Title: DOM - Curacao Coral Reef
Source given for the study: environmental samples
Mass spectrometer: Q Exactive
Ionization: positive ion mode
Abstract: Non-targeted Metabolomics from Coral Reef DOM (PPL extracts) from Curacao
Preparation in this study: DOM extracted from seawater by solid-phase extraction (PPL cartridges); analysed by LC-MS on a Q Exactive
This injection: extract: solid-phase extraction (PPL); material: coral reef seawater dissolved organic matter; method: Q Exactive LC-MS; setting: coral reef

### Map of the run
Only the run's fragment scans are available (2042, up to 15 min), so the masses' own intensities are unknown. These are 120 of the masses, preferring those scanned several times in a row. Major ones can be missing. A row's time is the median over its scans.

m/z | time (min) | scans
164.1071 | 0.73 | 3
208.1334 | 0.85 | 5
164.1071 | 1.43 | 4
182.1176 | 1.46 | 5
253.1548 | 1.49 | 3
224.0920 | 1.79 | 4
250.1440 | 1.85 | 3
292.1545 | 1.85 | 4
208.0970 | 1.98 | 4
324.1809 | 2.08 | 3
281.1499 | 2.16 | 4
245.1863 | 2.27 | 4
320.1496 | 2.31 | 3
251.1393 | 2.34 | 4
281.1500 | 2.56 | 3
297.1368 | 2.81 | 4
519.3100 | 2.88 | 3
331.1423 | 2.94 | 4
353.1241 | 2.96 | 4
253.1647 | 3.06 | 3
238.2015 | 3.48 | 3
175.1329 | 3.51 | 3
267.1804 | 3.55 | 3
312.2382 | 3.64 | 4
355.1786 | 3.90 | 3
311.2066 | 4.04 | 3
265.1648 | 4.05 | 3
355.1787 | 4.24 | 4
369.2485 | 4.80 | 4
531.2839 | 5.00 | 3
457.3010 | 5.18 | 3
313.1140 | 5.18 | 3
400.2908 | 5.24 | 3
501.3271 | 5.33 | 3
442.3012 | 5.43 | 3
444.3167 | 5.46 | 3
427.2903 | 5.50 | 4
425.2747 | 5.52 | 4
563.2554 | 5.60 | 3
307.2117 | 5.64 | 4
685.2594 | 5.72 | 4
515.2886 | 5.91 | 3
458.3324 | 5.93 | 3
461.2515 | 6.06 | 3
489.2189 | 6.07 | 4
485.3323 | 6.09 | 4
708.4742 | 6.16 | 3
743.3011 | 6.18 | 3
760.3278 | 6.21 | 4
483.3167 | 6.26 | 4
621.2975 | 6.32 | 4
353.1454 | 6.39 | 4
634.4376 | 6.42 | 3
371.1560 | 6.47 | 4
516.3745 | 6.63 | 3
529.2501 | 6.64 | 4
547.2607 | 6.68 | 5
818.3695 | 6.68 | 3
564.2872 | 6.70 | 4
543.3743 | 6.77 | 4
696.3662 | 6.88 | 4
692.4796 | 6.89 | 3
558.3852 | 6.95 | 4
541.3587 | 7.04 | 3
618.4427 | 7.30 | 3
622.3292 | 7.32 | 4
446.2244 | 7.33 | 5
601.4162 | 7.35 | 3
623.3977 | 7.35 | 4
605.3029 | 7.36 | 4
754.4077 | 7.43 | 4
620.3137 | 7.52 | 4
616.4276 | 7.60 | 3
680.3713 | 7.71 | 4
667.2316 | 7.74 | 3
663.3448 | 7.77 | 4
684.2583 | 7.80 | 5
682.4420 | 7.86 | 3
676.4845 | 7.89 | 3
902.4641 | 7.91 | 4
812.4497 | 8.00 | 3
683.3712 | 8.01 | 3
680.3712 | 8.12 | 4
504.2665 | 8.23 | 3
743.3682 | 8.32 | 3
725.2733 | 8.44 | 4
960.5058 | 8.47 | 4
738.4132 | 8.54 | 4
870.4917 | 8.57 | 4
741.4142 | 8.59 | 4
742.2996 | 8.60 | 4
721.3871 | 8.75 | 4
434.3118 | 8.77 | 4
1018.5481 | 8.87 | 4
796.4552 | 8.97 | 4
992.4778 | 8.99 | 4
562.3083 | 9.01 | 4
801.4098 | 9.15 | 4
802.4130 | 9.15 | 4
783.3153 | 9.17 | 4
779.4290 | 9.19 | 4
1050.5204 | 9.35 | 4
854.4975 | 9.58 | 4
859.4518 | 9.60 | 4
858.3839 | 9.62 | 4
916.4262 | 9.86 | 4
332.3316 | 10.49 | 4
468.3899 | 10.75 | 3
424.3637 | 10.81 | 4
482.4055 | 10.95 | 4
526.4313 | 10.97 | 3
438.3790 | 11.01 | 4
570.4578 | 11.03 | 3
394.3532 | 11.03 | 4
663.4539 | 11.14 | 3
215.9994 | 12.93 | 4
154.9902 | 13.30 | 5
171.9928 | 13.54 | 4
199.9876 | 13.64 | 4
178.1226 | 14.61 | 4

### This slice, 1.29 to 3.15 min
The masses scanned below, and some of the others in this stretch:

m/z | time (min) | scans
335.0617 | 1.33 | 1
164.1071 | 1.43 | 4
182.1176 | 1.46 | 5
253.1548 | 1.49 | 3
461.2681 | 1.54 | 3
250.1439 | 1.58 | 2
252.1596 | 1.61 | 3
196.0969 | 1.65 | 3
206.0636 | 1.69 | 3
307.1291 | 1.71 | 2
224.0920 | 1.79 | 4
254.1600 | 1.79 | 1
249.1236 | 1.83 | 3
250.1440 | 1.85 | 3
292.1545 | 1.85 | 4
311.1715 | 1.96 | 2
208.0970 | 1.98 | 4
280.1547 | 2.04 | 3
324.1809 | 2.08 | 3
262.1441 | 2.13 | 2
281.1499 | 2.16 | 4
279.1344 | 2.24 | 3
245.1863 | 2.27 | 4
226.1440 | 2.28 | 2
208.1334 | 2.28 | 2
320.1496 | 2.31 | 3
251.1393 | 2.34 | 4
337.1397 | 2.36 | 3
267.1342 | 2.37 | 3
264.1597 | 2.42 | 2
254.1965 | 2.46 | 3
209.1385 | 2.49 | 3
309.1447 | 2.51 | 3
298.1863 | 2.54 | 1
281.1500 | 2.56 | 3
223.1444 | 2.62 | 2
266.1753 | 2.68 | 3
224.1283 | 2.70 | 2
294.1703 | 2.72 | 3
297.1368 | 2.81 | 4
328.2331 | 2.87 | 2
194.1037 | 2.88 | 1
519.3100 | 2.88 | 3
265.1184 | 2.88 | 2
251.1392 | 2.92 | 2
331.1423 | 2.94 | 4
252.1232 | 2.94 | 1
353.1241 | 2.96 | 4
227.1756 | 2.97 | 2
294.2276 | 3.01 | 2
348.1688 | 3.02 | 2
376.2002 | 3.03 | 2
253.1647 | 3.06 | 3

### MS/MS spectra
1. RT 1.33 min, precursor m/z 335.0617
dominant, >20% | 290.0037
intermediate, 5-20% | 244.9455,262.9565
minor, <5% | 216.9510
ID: Neutral losses: C2H7N to 290.0037. Tentative formulas, best first: C16H16ClN2O2S+ 0.88. If right, neutral C16H15ClN2O2S, [M+H]+.

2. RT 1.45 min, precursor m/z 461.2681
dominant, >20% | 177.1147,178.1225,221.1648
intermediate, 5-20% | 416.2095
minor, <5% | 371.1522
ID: Neutral losses: C2H7N to 416.2095. Tentative formulas, best first: C22H41N2O6S+ 0.17.

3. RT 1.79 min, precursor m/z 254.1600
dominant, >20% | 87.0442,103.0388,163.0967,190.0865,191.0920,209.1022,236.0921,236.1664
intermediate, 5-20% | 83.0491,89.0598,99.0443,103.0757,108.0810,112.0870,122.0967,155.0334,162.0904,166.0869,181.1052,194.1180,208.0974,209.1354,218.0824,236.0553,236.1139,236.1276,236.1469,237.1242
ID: Likely formula C10H20O6 ([M+NH4]+, ion C10H24NO6+). Confidence 0.76.
Peak assignments:
m/z 83.0491 C5H7O+
m/z 87.0442 C4H7O2+
m/z 89.0598 C4H9O2+ loss of C6H15NO4
m/z 99.0443 C5H7O2+
m/z 103.0388 C4H7O3+
m/z 103.0757 C5H11O2+ loss of C5H13NO4
m/z 163.0967 C7H15O4+ loss of C3H9NO2
m/z 166.0869 C9H12NO2+
m/z 191.0920 C8H15O5+
m/z 209.1022 C8H17O6+ loss of C2H7N

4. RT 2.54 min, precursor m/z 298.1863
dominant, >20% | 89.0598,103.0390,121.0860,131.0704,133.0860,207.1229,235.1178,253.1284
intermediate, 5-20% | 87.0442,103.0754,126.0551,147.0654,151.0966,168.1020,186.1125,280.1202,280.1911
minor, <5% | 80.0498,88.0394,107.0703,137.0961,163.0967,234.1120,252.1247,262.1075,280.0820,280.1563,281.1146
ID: Likely formula C12H24O7 ([M+NH4]+, ion C12H28NO7+). Confidence 0.80.
Peak assignments:
m/z 87.0442 C4H7O2+
m/z 89.0598 C4H9O2+
m/z 103.0390 C4H7O3+
m/z 103.0754 C5H11O2+ loss of C7H17NO5
m/z 121.0860 C5H13O3+ loss of C7H15NO4
m/z 131.0704 C6H11O3+
m/z 133.0860 C6H13O3+ loss of C6H15NO4
m/z 147.0654 C6H11O4+
m/z 151.0966 C6H15O4+ loss of C6H13NO3
m/z 168.1020 C9H14NO2+
m/z 186.1125 C9H16NO3+
m/z 207.1229 C9H19O5+ loss of C3H9NO2
m/z 235.1178 C10H19O6+
m/z 253.1284 C10H21O7+ loss of C2H7N
Chance of each structure for C12H24O7 [M+NH4]+:
CCOC(=O)COCCOCCOCCOCCO (0.26)
none of these (0.74)

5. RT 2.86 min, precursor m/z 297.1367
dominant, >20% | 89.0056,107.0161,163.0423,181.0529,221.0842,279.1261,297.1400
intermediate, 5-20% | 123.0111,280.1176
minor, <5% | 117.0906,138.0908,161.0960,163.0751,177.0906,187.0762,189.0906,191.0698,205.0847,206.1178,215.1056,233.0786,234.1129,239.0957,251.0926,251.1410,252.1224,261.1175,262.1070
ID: Neutral losses: H2O to 279.1261. Tentative formulas, best first: C12H25O6S+ 0.85. If right, neutral C12H24O6S, [M+H]+. Assuming C12H25O6S+: assigned ions: 279.1261 C12H23O5S+, 221.0842 C9H17O4S+, 181.0529 C6H13O4S+, 163.0423 C6H11O3S+, 123.0111 C3H7O3S+, 107.0161 C3H7O2S+, 89.0056 C3H5OS+.

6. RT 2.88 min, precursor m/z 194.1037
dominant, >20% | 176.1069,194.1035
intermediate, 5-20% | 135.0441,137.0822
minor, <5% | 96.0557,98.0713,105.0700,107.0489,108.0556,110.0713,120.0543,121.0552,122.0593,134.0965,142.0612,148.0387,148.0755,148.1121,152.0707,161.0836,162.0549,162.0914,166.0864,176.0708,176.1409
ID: Ion formula probably C8H12N5O+. The call may need more than this one scan.

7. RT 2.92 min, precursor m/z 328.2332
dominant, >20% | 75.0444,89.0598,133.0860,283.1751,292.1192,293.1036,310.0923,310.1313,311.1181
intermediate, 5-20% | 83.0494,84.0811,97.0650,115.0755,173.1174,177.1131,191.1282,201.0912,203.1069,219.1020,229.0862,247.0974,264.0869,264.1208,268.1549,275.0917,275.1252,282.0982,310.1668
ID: Likely formula C14H30O7 ([M+NH4]+, ion C14H34NO7+). Confidence 0.93. Class: Organooxygen compounds.
Peak assignments:
m/z 75.0444 C3H7O2+
m/z 83.0494 C5H7O+
m/z 89.0598 C4H9O2+
m/z 97.0650 C6H9O+
m/z 115.0755 C6H11O2+
m/z 133.0860 C6H13O3+
m/z 173.1174 C9H17O3+
m/z 177.1131 C8H17O4+
m/z 283.1751 C12H27O7+ loss of C2H7N

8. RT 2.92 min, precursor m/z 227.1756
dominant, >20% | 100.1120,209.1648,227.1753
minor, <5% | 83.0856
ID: The ion is C12H23N2O2+. Confidence 1.00.
Peak assignments:
m/z 83.0856 C6H11+ loss of C6H12N2O2
m/z 100.1120 C6H14N+ loss of C6H9NO2
m/z 209.1648 C12H21N2O+ loss of H2O
m/z 227.1753 precursor

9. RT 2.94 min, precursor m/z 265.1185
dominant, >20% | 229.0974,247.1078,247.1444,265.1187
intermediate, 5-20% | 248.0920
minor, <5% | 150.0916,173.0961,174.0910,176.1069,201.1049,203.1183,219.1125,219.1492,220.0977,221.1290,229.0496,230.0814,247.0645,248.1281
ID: The ion is C13H17N2O4+. Confidence 1.00.
Peak assignments:
m/z 219.1125 C12H15N2O2+ loss of CH2O2
m/z 229.0974 C13H13N2O2+ loss of 2 H2O
m/z 247.1078 C13H15N2O3+ loss of H2O
m/z 248.0920 C13H14NO4+ loss of NH3
m/z 265.1187 precursor

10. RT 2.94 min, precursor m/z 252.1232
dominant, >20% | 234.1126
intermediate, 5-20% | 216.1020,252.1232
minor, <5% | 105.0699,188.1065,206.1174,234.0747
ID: Likely formula C13H17NO4 ([M+H]+, ion C13H18NO4+). Confidence 0.96.
Peak assignments:
m/z 216.1020 C13H14NO2+ loss of 2 H2O
m/z 234.1126 C13H16NO3+ loss of H2O
m/z 252.1232 precursor

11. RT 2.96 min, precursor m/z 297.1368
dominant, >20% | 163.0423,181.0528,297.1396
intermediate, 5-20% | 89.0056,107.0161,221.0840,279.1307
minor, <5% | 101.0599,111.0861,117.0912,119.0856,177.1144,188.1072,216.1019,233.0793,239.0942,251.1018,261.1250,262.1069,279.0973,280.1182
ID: Tentative formulas, best first: C12H25O6S+ 0.25.

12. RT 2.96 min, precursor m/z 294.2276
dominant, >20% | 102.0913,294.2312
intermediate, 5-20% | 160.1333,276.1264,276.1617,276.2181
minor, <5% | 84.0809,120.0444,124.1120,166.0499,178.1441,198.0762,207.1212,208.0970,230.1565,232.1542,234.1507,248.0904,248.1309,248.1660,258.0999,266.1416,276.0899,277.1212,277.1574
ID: Tentative formulas, best first: C14H32NO5+ 0.75. Assuming C14H32NO5+: assigned product ions: 178.1441 C8H20NO3+, 160.1333 C8H18NO2+, 102.0913 C5H12NO+, 84.0809 C5H10N+.

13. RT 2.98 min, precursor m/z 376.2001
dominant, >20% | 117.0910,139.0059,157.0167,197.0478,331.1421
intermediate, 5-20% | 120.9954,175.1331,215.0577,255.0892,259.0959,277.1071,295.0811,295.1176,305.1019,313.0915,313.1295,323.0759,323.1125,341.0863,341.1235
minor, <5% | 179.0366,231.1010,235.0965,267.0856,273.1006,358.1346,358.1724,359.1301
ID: Likely formula C14H30O8S ([M+NH4]+, ion C14H34NO8S+). Confidence 0.77.
Peak assignments:
m/z 117.0910 C6H13O2+
m/z 120.9954 C3H5O3S+
m/z 139.0059 C3H7O4S+
m/z 157.0167 C3H9O5S+
m/z 175.1331 C9H19O3+
m/z 197.0478 C6H13O5S+
m/z 215.0577 C6H15O6S+ loss of C8H19NO2
m/z 331.1421 C12H27O8S+ loss of C2H7N

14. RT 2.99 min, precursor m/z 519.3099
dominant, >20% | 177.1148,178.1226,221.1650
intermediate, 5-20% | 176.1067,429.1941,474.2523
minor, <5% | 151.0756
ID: Neutral losses: C2H7N to 474.2523. Tentative formulas, best first: C25H47N2O7S+ 0.09.

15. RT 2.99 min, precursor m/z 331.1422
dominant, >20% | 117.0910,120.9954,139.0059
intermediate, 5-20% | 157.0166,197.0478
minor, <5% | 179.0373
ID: Likely formula C12H26O8S ([M+H]+, ion C12H27O8S+). Confidence 0.92.
Peak assignments:
m/z 117.0910 C6H13O2+
m/z 120.9954 C3H5O3S+
m/z 139.0059 C3H7O4S+ loss of C9H20O4
m/z 157.0166 C3H9O5S+ loss of C9H18O3
m/z 197.0478 C6H13O5S+ loss of C6H14O3
Chance of each structure for C12H26O8S [M+H]+:
CC(O)COC(C)COC(C)COCC(O)CS(=O)(=O)O (in silico) (0.06)
CC(CO)OCC(C)OCC(C)OCC(O)CS(=O)(=O)O (in silico) (0.06)
none of these (0.88)

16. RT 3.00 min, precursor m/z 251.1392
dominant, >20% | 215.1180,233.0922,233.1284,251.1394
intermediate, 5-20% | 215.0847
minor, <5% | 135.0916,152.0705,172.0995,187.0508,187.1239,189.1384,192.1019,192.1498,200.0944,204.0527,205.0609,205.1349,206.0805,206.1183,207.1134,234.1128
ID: Ion formula probably C13H19N2O3+. Confidence 0.70.
Peak assignments:
m/z 152.0705 C8H10NO2+ loss of C5H9NO
m/z 187.1239 C12H15N2+ loss of CH2O2 + H2O
m/z 215.1180 C13H15N2O+ loss of 2 H2O
m/z 233.1284 C13H17N2O2+ loss of H2O
m/z 251.1394 precursor
Chance of each structure for C13H18N2O3 [M+H]+:
Cladosin C (major tautomer), CC(C)=C1NC(=O)C(C(=N)C=CCC(C)O)=C1O (0.26)
none of these (0.74)

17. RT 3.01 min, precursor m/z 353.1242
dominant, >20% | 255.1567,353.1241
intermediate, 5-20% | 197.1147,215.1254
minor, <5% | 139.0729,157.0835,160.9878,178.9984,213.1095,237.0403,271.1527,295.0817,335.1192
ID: Comes out with scan 15, and the two masses fit one molecule, C12H26O8S, as [M+H]+ there and [M+Na]+ here. That would make the ion C12H26NaO8S+.
Peak assignments:
m/z 139.0729 C6H12NaO2+
m/z 157.0835 C6H14NaO3+ loss of C6H12O5S
m/z 160.9878 C3H6NaO4S+ loss of C9H20O4
m/z 197.1147 C9H18NaO3+ loss of C3H8O5S
m/z 215.1254 C9H20NaO4+ loss of C3H6O4S
m/z 237.0403 C6H14NaO6S+ loss of C6H12O2
m/z 255.1567 C12H24NaO4+ loss of H2O4S
m/z 353.1241 precursor

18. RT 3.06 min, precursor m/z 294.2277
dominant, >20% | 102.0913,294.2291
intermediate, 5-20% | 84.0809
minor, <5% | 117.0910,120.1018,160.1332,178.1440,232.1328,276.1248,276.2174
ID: Likely formula C14H31NO5 ([M+H]+, ion C14H32NO5+). Confidence 0.95.
Peak assignments:
m/z 84.0809 C5H10N+
m/z 102.0913 C5H12NO+ loss of C9H20O4
m/z 120.1018 C5H14NO2+ loss of C9H18O3
m/z 160.1332 C8H18NO2+ loss of C6H14O3
m/z 276.2174 C14H30NO4+ loss of H2O
m/z 294.2291 precursor

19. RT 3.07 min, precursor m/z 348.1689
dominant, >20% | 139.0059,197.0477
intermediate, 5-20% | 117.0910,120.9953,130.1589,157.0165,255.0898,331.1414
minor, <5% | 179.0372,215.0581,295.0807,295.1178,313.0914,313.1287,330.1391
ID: Comes out with scan 15, and the two masses fit one molecule, C12H26O8S, as [M+H]+ there and [M+NH4]+ here. That would make the ion C12H30NO8S+.
Peak assignments:
m/z 117.0910 C6H13O2+
m/z 120.9953 C3H5O3S+
m/z 139.0059 C3H7O4S+
m/z 157.0165 C3H9O5S+ loss of C9H21NO3
m/z 255.0898 C9H19O6S+
m/z 331.1414 C12H27O8S+ loss of NH3
Chance of each structure for C12H26O8S [M+NH4]+:
CC(O)COC(C)COC(C)COCC(O)CS(=O)(=O)O (in silico) (0.05)
CC(CO)OCC(C)OCC(C)OCC(O)CS(=O)(=O)O (in silico) (0.05)
none of these (0.90)

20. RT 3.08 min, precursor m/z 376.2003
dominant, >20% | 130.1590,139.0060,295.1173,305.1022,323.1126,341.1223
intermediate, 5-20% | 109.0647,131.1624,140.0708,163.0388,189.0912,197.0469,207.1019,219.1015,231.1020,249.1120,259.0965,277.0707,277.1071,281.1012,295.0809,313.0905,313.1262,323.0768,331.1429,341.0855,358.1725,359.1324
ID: Reads as calcium adduct ion (CaC16H34NO6+). Confidence 0.67.

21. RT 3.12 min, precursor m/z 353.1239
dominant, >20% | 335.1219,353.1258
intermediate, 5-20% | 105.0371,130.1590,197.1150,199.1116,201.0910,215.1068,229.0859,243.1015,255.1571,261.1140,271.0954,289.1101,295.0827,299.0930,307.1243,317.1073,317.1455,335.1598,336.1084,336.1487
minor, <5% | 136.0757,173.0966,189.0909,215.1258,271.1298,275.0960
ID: Comes out with scan 15, and together they fit one molecule, C12H26O8S, as [M+H]+ there and [M+Na]+ here. The ion is then C12H26NaO8S+.

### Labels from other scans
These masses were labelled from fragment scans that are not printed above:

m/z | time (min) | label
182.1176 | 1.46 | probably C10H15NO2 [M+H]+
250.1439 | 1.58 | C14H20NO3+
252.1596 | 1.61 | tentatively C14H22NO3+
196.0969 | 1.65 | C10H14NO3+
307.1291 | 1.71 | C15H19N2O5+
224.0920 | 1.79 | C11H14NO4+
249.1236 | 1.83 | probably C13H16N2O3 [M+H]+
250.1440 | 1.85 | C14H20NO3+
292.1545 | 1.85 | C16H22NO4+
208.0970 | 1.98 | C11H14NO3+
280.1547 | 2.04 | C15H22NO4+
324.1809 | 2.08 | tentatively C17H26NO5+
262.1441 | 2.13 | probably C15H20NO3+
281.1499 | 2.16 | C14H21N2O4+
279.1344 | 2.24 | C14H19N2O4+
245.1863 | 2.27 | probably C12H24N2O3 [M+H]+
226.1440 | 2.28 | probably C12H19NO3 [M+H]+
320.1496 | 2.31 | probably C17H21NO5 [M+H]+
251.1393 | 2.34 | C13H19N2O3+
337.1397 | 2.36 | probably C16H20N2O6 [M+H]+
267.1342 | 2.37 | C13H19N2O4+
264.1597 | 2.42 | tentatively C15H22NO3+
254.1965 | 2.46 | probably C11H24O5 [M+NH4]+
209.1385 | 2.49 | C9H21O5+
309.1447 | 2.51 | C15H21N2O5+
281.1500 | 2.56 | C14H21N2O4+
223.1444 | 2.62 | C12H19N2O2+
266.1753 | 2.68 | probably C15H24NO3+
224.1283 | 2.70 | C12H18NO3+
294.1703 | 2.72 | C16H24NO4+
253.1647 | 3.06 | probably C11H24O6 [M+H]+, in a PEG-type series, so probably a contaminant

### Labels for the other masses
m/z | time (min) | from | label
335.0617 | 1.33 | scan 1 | not assigned
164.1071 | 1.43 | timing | probably [M+H-H2O]+ of the molecule that gives 182.1176 (C10H15NO2)
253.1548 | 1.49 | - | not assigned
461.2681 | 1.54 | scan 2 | not assigned
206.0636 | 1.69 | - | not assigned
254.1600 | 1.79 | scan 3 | probably C10H20O6 [M+NH4]+
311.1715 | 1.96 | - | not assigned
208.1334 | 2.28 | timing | probably [M+H-H2O]+ of the molecule that gives 226.1440 (C12H19NO3)
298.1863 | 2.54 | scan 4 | probably C12H24O7 [M+NH4]+
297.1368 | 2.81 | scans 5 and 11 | not assigned
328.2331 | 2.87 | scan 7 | probably C14H30O7 [M+NH4]+
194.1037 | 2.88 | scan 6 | tentatively C8H12N5O+
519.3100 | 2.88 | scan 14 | not assigned
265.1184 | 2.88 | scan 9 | C13H17N2O4+
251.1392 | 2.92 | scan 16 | tentatively C13H19N2O3+
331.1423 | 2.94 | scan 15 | probably C12H26O8S [M+H]+
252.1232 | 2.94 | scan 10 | probably C13H17NO4 [M+H]+
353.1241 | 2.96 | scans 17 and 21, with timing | probably [M+Na]+ of the molecule that gives 331.1423 (C12H26O8S)
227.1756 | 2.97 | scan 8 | C12H23N2O2+
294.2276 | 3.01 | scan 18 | probably C14H31NO5 [M+H]+
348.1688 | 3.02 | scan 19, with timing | probably [M+NH4]+ of the molecule that gives 331.1423 (C12H26O8S)
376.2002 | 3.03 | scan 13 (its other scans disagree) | probably C14H30O8S [M+NH4]+

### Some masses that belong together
- At 1.46 min, 2 masses probably come from one molecule, C10H15NO2: 182.1176 [M+H]+ and 164.1071 [M+H-H2O]+.
- At 2.28 min, 2 masses probably come from one molecule, C12H19NO3: 226.1440 [M+H]+ and 208.1334 [M+H-H2O]+.
- At 2.94 min, 3 masses probably come from one molecule, C12H26O8S: 331.1423 [M+H]+, 353.1241 [M+Na]+ and 348.1688 [M+NH4]+.